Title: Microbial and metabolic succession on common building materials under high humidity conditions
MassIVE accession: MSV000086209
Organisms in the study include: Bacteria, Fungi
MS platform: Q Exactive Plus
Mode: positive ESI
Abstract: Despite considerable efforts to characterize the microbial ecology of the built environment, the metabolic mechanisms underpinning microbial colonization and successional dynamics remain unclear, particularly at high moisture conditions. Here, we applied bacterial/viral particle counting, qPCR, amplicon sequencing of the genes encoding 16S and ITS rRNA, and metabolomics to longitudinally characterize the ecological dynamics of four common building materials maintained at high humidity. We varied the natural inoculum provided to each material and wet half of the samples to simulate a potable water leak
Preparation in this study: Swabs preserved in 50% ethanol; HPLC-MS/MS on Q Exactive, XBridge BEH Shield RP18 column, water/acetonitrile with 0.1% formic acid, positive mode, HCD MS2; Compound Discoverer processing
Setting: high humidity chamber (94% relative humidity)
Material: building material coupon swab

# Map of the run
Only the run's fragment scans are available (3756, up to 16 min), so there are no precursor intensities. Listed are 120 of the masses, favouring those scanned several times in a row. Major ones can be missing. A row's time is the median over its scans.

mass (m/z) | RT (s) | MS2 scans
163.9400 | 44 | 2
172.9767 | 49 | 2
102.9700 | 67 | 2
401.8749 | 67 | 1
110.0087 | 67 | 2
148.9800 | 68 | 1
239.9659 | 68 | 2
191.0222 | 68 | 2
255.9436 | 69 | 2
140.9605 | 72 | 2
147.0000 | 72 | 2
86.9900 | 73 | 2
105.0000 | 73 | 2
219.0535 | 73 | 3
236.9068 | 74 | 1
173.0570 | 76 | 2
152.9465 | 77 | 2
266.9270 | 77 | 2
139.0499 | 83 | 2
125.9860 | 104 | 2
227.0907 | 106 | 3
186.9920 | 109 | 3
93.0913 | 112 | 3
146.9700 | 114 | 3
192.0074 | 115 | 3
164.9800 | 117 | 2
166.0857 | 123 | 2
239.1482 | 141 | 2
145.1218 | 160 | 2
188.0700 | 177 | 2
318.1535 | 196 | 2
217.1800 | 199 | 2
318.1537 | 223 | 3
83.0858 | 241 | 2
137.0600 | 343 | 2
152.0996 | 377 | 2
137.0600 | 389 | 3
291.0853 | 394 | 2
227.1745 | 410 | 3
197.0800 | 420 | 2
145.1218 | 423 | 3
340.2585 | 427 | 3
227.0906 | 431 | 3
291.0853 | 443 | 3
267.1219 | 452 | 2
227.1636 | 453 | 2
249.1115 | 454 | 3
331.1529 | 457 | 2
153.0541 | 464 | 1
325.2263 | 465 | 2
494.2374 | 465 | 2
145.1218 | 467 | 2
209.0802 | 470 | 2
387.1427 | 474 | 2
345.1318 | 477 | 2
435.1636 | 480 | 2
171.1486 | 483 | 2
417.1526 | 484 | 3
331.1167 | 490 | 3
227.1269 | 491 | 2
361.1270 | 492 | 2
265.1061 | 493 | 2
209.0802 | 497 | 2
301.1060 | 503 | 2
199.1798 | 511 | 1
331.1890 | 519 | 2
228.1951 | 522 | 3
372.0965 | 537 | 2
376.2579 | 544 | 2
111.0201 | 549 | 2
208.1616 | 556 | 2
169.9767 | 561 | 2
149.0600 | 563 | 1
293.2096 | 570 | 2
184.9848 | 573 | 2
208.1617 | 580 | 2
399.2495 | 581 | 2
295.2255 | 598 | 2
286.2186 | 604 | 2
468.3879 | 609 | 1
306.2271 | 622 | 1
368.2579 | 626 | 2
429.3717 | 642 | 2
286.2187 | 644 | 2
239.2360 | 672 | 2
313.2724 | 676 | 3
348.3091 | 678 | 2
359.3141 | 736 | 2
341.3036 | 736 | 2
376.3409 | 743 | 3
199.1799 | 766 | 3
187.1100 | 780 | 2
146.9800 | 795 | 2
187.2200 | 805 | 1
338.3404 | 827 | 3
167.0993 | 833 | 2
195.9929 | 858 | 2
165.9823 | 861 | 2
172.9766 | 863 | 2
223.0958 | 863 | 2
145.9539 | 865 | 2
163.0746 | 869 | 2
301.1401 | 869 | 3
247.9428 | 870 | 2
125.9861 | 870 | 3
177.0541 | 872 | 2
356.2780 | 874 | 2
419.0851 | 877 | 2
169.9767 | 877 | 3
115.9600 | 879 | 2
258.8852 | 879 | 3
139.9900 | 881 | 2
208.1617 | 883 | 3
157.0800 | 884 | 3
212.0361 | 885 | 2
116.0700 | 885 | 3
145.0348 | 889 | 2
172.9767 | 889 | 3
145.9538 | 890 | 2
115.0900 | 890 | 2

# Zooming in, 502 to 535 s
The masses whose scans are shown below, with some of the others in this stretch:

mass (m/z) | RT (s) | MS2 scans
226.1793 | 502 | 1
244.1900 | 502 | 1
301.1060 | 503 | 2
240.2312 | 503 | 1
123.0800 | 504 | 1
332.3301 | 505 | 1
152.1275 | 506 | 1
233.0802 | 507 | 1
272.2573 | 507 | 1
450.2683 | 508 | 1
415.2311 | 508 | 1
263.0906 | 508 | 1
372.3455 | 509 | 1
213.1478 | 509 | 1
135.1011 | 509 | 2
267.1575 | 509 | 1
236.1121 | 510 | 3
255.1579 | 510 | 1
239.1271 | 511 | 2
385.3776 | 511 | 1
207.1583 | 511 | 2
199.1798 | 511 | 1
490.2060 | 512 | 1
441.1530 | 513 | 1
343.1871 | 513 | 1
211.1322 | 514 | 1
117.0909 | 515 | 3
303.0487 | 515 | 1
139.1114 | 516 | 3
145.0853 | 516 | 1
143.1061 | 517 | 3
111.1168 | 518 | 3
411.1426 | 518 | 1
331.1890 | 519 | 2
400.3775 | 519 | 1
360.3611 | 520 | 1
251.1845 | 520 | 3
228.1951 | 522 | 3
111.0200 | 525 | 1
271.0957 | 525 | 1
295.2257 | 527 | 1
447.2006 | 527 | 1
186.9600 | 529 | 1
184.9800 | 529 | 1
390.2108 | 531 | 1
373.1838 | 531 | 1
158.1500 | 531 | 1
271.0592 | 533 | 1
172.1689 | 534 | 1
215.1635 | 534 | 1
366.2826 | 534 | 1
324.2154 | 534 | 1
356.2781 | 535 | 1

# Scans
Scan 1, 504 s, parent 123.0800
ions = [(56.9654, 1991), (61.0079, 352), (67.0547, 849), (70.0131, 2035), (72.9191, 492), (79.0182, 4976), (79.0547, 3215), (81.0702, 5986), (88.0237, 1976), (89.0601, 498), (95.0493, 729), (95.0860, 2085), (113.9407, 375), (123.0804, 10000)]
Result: C8H11O+; most likely C8H10O as [M+H]+. No structure assigned. Estimated probability 0.83.
Peak formulas, by exact mass: 67.0547 = C5H7+ (loss of C3H4O); 79.0182 = C5H3O+ (loss of C3H8); 79.0547 = C6H7+ (loss of C2H4O); 81.0702 = C6H9+ (loss of C2H2O); 95.0493 = C6H7O+ (loss of C2H4); 95.0860 = C7H11+ (loss of CO); 123.0804 = C8H11O+ (precursor)

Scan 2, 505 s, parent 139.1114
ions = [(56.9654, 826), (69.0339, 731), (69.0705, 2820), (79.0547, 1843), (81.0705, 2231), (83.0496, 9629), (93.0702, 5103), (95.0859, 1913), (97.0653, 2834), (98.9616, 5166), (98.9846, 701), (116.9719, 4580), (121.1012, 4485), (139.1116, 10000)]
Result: The ion is C9H15O+. Estimated probability 1.00.
Possible structures for C9H14O [M+H]+ (probability): 2,4-Nonadienal, CCCCC=CC=CC=O (15%); Isophorone, CC1=CC(=O)CC(C)(C)C1 (10%); CC(C)C1C=CC(=O)CC1 (4%); other (71%)
Peak formulas, by exact mass: 69.0339 = C4H5O+ (loss of C5H10); 69.0705 = C5H9+ (loss of C4H6O); 79.0547 = C6H7+ (loss of C3H8O); 81.0705 = C6H9+ (loss of C3H6O); 83.0496 = C5H7O+ (loss of C4H8); 93.0702 = C7H9+ (loss of C2H6O); 95.0859 = C7H11+ (loss of C2H4O); 97.0653 = C6H9O+ (loss of C3H6); 121.1012 = C9H13+ (loss of H2O); 139.1116 = C9H15O+ (precursor)

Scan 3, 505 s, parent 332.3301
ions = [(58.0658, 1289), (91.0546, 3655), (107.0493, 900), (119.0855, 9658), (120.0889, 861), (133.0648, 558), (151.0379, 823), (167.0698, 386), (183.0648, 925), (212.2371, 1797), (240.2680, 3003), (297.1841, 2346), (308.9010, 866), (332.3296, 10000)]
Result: The ion is C23H42N+. A better scan would help confirm this. Estimated probability 0.92.
Peak formulas, by exact mass: 58.0658 = C3H8N+; 91.0546 = C7H7+; 119.0855 = C9H11+; 212.2371 = C14H30N+; 240.2680 = C16H34N+ (loss of C7H8); 332.3296 = C23H42N+ (precursor)

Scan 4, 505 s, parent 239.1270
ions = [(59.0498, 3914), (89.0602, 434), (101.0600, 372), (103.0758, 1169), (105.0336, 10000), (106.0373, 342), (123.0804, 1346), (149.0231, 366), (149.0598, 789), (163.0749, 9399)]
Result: C13H19O4+; most likely C13H18O4 as [M+H]+. No structure assigned. Estimated probability 0.98.
Possible structures for C13H18O4 [M+H]+ (probability): 2-[2-(2-methoxyethoxy)ethoxy]-1-phenylethanone, COCCOCCOCC(=O)c1ccccc1 (14%); 1-(2-hydroxypropoxy)propan-2-yl benzoate, CC(O)COCC(C)OC(=O)c1ccccc1 (9%); other (77%)
Peak formulas, by exact mass: 59.0498 = C3H7O+; 89.0602 = C4H9O2+; 103.0758 = C5H11O2+; 105.0336 = C7H5O+; 123.0804 = C8H11O+; 149.0598 = C9H9O2+ (loss of C4H10O2); 163.0749 = C10H11O2+ (loss of C3H8O2)

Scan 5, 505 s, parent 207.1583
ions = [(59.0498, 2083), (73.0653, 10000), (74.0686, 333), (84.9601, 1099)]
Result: C10H23O4+; most likely C10H22O4 as [M+H]+. No structure assigned. Estimated probability 0.99. Class: Organooxygen compounds.
Possible structures for C10H22O4 [M+H]+ (probability): COCC(C)OCC(C)OCC(C)O (44%); 2-[2-(2-methoxypropoxy)propoxy]propan-1-ol, COC(C)COC(C)COC(C)CO (4%); other (52%)
Peak formulas, by exact mass: 59.0498 = C3H7O+; 73.0653 = C4H9O+

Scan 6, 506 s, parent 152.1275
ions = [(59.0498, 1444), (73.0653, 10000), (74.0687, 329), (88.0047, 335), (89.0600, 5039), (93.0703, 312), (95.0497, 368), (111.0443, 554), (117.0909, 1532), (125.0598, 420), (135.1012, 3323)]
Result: C6H18NO3+; most likely C6H14O3 as [M+NH4]+. No structure assigned. Estimated probability 0.99.
Possible structures for C6H14O3 [M+NH4]+ (probability): 2-(2-Ethoxyethoxy)ethanol, CCOCCOCCO (50%); other (50%)
Peak formulas, by exact mass: 59.0498 = C3H7O+; 73.0653 = C4H9O+; 89.0600 = C4H9O2+; 117.0909 = C6H13O2+ (loss of H2O + NH3); 135.1012 = C6H15O3+ (loss of NH3)

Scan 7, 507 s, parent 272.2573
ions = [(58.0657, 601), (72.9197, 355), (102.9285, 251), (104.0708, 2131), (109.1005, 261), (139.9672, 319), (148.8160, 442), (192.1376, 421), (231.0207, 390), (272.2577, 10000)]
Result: C16H34NO2+; most likely C16H33NO2 as [M+H]+. No structure assigned. Estimated probability 0.86. Class: Carboxylic acids and derivatives.
Peak formulas, by exact mass: 58.0657 = C3H8N+; 104.0708 = C4H10NO2+; 109.1005 = C8H13+; 272.2577 = C16H34NO2+ (precursor)

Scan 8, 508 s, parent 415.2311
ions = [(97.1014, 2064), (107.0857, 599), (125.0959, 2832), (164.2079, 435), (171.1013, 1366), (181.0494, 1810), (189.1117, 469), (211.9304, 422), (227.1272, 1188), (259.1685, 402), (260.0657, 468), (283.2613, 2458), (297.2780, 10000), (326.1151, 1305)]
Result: The ion is C21H35O8+. A better scan would help confirm this. Estimated probability 0.91.
Peak formulas, by exact mass: 97.1014 = C7H13+; 107.0857 = C8H11+; 125.0959 = C8H13O+; 171.1013 = C9H15O3+; 181.0494 = C9H9O4+; 189.1117 = C9H17O4+; 227.1272 = C12H19O4+; 283.2613 = C18H35O2+

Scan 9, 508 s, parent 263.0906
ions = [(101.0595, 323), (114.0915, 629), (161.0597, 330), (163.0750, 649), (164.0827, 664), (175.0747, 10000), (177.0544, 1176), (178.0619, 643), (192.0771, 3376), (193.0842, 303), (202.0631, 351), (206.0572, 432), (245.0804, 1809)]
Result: C14H15O5+; most likely C14H14O5 as [M+H]+. No structure assigned. Estimated probability 0.97.
Possible structures for C14H14O5 [M+H]+ (probability): 6,8-dimethoxy-3-(2-oxopropyl)isochromen-1-one, COc1cc(OC)c2c(=O)oc(CC(C)=O)cc2c1 (36%); 1-acetyl-1-hydroxy-6,8-dimethoxynaphthalen-2-one, COc1cc2c(c(OC)c1)C(O)(C(C)=O)C(=O)C=C2 (6%); other (58%)
Peak formulas, by exact mass: 163.0750 = C10H11O2+; 175.0747 = C11H11O2+ (loss of C3H4O3); 177.0544 = C10H9O3+ (loss of C4H6O2); 192.0771 = C11H12O3+•; 245.0804 = C14H13O4+ (loss of H2O)

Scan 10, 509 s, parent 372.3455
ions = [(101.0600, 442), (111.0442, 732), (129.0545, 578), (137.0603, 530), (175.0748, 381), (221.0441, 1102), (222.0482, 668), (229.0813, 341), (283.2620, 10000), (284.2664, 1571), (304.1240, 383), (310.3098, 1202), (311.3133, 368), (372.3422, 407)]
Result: The ion is C22H46NO3+. Estimated probability 0.98.
Peak formulas, by exact mass: 101.0600 = C5H9O2+; 111.0442 = C6H7O2+; 129.0545 = C6H9O3+; 283.2620 = C18H35O2+ (loss of C4H11NO); 310.3098 = C20H40NO+ (loss of C2H6O2)

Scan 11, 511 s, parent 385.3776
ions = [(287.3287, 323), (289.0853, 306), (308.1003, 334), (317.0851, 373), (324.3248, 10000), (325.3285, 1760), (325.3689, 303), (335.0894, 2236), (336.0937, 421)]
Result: The ion is C23H49N2O2+. Estimated probability 0.92.
Peak formulas, by exact mass: 324.3248 = C21H42NO+ (loss of C2H7NO)

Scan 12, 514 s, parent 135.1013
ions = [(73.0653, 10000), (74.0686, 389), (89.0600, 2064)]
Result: The ion is C6H15O3+. Estimated probability 1.00.
Peak formulas, by exact mass: 73.0653 = C4H9O+ (loss of C2H6O2); 89.0600 = C4H9O2+ (loss of C2H6O)

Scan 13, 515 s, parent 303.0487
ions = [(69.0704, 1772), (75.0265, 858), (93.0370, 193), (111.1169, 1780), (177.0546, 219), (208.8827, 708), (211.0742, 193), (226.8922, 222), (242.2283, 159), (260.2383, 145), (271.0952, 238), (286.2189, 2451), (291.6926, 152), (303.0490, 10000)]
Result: By mass alone: 69.0704 C5H9+. No confident formula. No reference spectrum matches.

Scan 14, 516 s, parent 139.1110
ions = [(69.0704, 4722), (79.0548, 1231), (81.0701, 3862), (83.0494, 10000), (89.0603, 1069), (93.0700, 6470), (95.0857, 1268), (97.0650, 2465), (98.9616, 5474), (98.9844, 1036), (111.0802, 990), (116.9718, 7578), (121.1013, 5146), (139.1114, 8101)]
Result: The ion is C9H15O+. Estimated probability 1.00.
Possible structures for C9H14O [M+H]+ (probability): 2,4-Nonadienal, CCCCC=CC=CC=O (15%); Isophorone, CC1=CC(=O)CC(C)(C)C1 (10%); CC(C)C1C=CC(=O)CC1 (4%); other (71%)
Peak formulas, by exact mass: 69.0704 = C5H9+ (loss of C4H6O); 79.0548 = C6H7+ (loss of C3H8O); 81.0701 = C6H9+ (loss of C3H6O); 83.0494 = C5H7O+ (loss of C4H8); 93.0700 = C7H9+ (loss of C2H6O); 95.0857 = C7H11+ (loss of C2H4O); 97.0650 = C6H9O+ (loss of C3H6); 111.0802 = C7H11O+ (loss of C2H4); 121.1013 = C9H13+ (loss of H2O); 139.1114 = C9H15O+ (precursor)

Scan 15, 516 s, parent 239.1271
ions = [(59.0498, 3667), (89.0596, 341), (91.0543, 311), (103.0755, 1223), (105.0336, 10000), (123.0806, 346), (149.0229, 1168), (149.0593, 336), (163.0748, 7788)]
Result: C13H19O4+; most likely C13H18O4 as [M+H]+. No structure assigned. Estimated probability 0.99.
Possible structures for C13H18O4 [M+H]+ (probability): 2-[2-(2-methoxyethoxy)ethoxy]-1-phenylethanone, COCCOCCOCC(=O)c1ccccc1 (14%); 1-(2-hydroxypropoxy)propan-2-yl benzoate, CC(O)COCC(C)OC(=O)c1ccccc1 (9%); other (77%)
Peak formulas, by exact mass: 59.0498 = C3H7O+; 103.0755 = C5H11O2+; 105.0336 = C7H5O+; 163.0748 = C10H11O2+ (loss of C3H8O2)

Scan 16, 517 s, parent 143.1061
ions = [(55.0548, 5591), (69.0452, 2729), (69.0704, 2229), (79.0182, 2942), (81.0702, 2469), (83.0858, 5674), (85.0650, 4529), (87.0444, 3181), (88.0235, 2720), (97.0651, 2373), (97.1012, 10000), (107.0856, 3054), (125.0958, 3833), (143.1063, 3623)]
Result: C8H15O2+; most likely C8H14O2 as [M+H]+. No structure assigned. Estimated probability 0.79.
Peak formulas, by exact mass: 55.0548 = C4H7+ (loss of C4H8O2); 69.0704 = C5H9+ (loss of C3H6O2); 81.0702 = C6H9+ (loss of C2H6O2); 83.0858 = C6H11+ (loss of C2H4O2); 85.0650 = C5H9O+ (loss of C3H6O); 87.0444 = C4H7O2+ (loss of C4H8); 97.0651 = C6H9O+ (loss of C2H6O); 97.1012 = C7H13+ (loss of CH2O2); 107.0856 = C8H11+ (loss of 2 H2O); 125.0958 = C8H13O+ (loss of H2O); 143.1063 = C8H15O2+ (precursor)

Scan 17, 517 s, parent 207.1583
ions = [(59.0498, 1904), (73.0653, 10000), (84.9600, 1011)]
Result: C10H23O4+; most likely C10H22O4 as [M+H]+. No structure assigned. Estimated probability 0.99.
Possible structures for C10H22O4 [M+H]+ (probability): COCC(C)OCC(C)OCC(C)O (44%); 2-[2-(2-methoxypropoxy)propoxy]propan-1-ol, COC(C)COC(C)COC(C)CO (4%); other (52%)
Peak formulas, by exact mass: 59.0498 = C3H7O+; 73.0653 = C4H9O+

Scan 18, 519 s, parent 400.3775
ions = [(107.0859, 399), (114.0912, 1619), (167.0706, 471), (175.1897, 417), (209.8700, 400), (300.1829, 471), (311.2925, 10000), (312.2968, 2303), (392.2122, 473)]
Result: The ion is C24H50NO3+. Estimated probability 0.94.
Possible structures for C24H50NO3 [M]+ (probability): 2-hydroxyethyl-dimethyl-(2-octadecanoyloxyethyl)azanium, CCCCCCCCCCCCCCCCCC(=O)OCC[N+](C)(C)CCO (12%); other (88%)
Peak formulas, by exact mass: 114.0912 = C6H12NO+; 311.2925 = C20H39O2+ (loss of C4H11NO)

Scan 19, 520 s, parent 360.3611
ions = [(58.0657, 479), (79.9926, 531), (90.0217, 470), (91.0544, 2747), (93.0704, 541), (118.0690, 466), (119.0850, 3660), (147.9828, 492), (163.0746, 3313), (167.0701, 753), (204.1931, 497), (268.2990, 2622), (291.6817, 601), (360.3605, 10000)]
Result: Likely Cetalkonium, CCCCCCCCCCCCCCCC[N+](C)(C)Cc1ccccc1 or a close isomer (C25H46N, [M]+). Estimated probability 0.88.
Peak formulas, by exact mass: 58.0657 = C3H8N+; 91.0544 = C7H7+; 93.0704 = C7H9+; 119.0850 = C9H11+; 268.2990 = C18H38N+ (loss of C7H8); 360.3605 = C25H46N+ (precursor)

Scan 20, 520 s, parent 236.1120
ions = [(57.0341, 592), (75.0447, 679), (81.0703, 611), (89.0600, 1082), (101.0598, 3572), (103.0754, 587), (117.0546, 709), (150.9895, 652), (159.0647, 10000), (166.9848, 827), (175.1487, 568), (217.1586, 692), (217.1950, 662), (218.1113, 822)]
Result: C9H18NO6+; most likely C9H14O6 as [M+NH4]+. No structure assigned. Estimated probability 0.95.
Possible structures for C9H14O6 [M+NH4]+ (probability): triacetin, CC(=O)OCC(COC(C)=O)OC(C)=O (24%); 1,1-diacetyloxypropan-2-yl acetate, CC(=O)OC(C)C(OC(C)=O)OC(C)=O (24%); other (52%)
Peak formulas, by exact mass: 57.0341 = C3H5O+; 75.0447 = C3H7O2+; 81.0703 = C6H9+; 89.0600 = C4H9O2+; 101.0598 = C5H9O2+; 103.0754 = C5H11O2+; 117.0546 = C5H9O3+; 159.0647 = C7H11O4+ (loss of C2H7NO2)

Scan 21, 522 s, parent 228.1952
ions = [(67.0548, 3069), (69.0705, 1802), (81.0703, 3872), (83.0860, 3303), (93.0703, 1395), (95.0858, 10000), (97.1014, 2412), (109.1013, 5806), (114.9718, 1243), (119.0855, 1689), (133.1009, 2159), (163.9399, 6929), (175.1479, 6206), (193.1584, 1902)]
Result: The ion is C13H26NO2+. Estimated probability 1.00.
Peak formulas, by exact mass: 67.0548 = C5H7+; 69.0705 = C5H9+; 81.0703 = C6H9+; 83.0860 = C6H11+; 93.0703 = C7H9+; 95.0858 = C7H11+; 97.1014 = C7H13+; 109.1013 = C8H13+; 119.0855 = C9H11+; 133.1009 = C10H13+; 175.1479 = C13H19+ (loss of 2 H2O + NH3); 193.1584 = C13H21O+ (loss of H2O + NH3)

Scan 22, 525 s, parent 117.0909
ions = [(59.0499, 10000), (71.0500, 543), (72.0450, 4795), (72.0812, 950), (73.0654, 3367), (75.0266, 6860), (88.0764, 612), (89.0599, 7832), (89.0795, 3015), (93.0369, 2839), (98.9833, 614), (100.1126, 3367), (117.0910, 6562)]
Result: The ion is C6H13O2+. May be an in-source fragment. Estimated probability 0.96.
Peak formulas, by exact mass: 59.0499 = C3H7O+ (loss of C3H6O); 71.0500 = C4H7O+ (loss of C2H6O); 73.0654 = C4H9O+ (loss of C2H4O); 89.0599 = C4H9O2+ (loss of C2H4); 117.0910 = C6H13O2+ (precursor)

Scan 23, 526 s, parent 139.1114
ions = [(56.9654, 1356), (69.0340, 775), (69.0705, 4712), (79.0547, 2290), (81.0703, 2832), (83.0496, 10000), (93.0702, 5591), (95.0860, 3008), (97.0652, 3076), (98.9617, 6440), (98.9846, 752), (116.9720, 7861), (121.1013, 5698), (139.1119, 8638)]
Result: The ion is C9H15O+. Estimated probability 1.00.
Possible structures for C9H14O [M+H]+ (probability): 2,4-Nonadienal, CCCCC=CC=CC=O (15%); Isophorone, CC1=CC(=O)CC(C)(C)C1 (10%); CC(C)C1C=CC(=O)CC1 (4%); other (71%)
Peak formulas, by exact mass: 69.0340 = C4H5O+ (loss of C5H10); 69.0705 = C5H9+ (loss of C4H6O); 79.0547 = C6H7+ (loss of C3H8O); 81.0703 = C6H9+ (loss of C3H6O); 83.0496 = C5H7O+ (loss of C4H8); 93.0702 = C7H9+ (loss of C2H6O); 95.0860 = C7H11+ (loss of C2H4O); 97.0652 = C6H9O+ (loss of C3H6); 121.1013 = C9H13+ (loss of H2O); 139.1119 = C9H15O+ (precursor)

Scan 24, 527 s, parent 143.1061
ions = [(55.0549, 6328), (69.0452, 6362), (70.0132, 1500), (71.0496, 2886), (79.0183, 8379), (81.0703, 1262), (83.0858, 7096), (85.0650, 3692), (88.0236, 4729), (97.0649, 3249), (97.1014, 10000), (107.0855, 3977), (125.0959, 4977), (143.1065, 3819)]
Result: C8H15O2+; most likely C8H14O2 as [M+H]+. No structure assigned. Estimated probability 0.96.
Possible structures for C8H14O2 [M+H]+ (probability): CCCC1CCCC(=O)O1 (15%); Cyclohexyl acetate, CC(=O)OC1CCCCC1 (7%); hex-2-enyl acetate, CCCC=CCOC(C)=O (3%); other (75%)
Peak formulas, by exact mass: 55.0549 = C4H7+ (loss of C4H8O2); 71.0496 = C4H7O+ (loss of C4H8O); 81.0703 = C6H9+ (loss of C2H6O2); 83.0858 = C6H11+ (loss of C2H4O2); 85.0650 = C5H9O+ (loss of C3H6O); 97.0649 = C6H9O+ (loss of C2H6O); 97.1014 = C7H13+ (loss of CH2O2); 107.0855 = C8H11+ (loss of 2 H2O); 125.0959 = C8H13O+ (loss of H2O); 143.1065 = C8H15O2+ (precursor)

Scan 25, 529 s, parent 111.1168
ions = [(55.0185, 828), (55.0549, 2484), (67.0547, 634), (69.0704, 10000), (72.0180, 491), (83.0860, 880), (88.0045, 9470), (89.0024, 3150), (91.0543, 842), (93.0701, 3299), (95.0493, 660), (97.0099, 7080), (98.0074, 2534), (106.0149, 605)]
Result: The ion is C8H15+.

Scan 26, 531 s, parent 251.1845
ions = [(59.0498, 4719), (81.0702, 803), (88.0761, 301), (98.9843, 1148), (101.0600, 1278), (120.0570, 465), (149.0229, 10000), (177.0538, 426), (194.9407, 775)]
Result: By mass alone: 81.0702 C6H9+, 59.0498 C3H7O+. No confident formula. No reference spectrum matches.

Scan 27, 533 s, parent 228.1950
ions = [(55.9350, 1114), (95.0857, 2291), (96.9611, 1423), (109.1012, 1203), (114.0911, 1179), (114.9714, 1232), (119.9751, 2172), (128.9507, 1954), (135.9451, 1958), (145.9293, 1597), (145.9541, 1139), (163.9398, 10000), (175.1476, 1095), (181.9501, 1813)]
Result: The ion is C13H26NO2+. Some main peaks are unassigned, so the spectrum may be mixed.

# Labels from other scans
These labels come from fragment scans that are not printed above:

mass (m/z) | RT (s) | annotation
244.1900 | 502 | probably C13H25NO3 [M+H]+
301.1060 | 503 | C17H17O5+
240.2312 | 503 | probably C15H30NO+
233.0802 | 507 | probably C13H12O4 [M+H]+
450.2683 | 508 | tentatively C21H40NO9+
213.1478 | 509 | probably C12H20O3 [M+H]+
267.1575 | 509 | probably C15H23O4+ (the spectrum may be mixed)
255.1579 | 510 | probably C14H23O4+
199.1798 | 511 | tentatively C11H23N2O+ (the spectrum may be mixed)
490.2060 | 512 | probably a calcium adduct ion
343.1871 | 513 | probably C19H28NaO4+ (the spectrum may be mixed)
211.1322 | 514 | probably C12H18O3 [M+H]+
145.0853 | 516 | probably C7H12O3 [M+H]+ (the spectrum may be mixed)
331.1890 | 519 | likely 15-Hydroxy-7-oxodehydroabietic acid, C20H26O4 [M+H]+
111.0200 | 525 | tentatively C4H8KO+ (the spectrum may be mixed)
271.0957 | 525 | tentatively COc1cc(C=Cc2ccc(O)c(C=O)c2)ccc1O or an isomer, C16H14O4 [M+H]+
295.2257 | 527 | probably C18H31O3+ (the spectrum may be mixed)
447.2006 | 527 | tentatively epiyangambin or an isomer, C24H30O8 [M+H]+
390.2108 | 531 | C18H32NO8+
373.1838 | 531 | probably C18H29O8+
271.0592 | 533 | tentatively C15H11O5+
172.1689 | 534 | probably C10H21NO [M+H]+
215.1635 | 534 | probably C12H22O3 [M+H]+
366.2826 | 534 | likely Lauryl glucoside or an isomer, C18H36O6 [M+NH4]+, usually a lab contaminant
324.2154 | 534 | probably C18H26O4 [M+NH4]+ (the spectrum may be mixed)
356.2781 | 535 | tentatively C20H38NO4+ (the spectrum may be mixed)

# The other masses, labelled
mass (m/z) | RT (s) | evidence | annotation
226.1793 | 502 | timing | probably [M+H-H2O]+ of the molecule that gives 244.1900 (C13H25NO3)
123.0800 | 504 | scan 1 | probably C8H10O [M+H]+
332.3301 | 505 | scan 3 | probably C23H42N+
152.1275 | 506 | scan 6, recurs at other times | probably C6H14O3 [M+NH4]+ (perhaps background, or a peak's tail)
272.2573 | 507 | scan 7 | probably C16H33NO2 [M+H]+
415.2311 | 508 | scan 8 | probably C21H35O8+
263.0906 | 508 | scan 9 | probably C14H14O5 [M+H]+
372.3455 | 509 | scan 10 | C22H46NO3+
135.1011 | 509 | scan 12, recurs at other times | C6H15O3+ (perhaps background, or a peak's tail)
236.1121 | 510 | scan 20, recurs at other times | probably C9H14O6 [M+NH4]+ (perhaps background, or a peak's tail)
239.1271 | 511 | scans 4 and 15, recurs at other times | probably C13H18O4 [M+H]+ (perhaps background, or a peak's tail)
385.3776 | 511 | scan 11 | C23H49N2O2+
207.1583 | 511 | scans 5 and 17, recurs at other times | probably C10H22O4 [M+H]+ (perhaps background, or a peak's tail)
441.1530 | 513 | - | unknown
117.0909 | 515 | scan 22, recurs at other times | C6H13O2+ (perhaps background, or a peak's tail)
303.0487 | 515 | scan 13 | unknown
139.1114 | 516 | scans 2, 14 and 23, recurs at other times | C9H15O+ (perhaps background, or a peak's tail)
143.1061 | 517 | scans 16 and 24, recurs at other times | probably C8H14O2 [M+H]+ (perhaps background, or a peak's tail)
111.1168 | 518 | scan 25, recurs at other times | probably C8H15+ (perhaps background, or a peak's tail)
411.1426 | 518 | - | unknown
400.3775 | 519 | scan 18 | C24H50NO3+
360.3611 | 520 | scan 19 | likely Cetalkonium or an isomer, C25H46N [M]+, usually a lab contaminant
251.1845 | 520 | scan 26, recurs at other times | unknown (perhaps background, or a peak's tail)
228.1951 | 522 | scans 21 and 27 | C13H26NO2+
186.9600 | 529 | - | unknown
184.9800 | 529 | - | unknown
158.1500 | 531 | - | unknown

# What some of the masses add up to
- At 502 s, 2 masses probably come from one molecule, C13H25NO3: 244.1900 [M+H]+ and 226.1793 [M+H-H2O]+.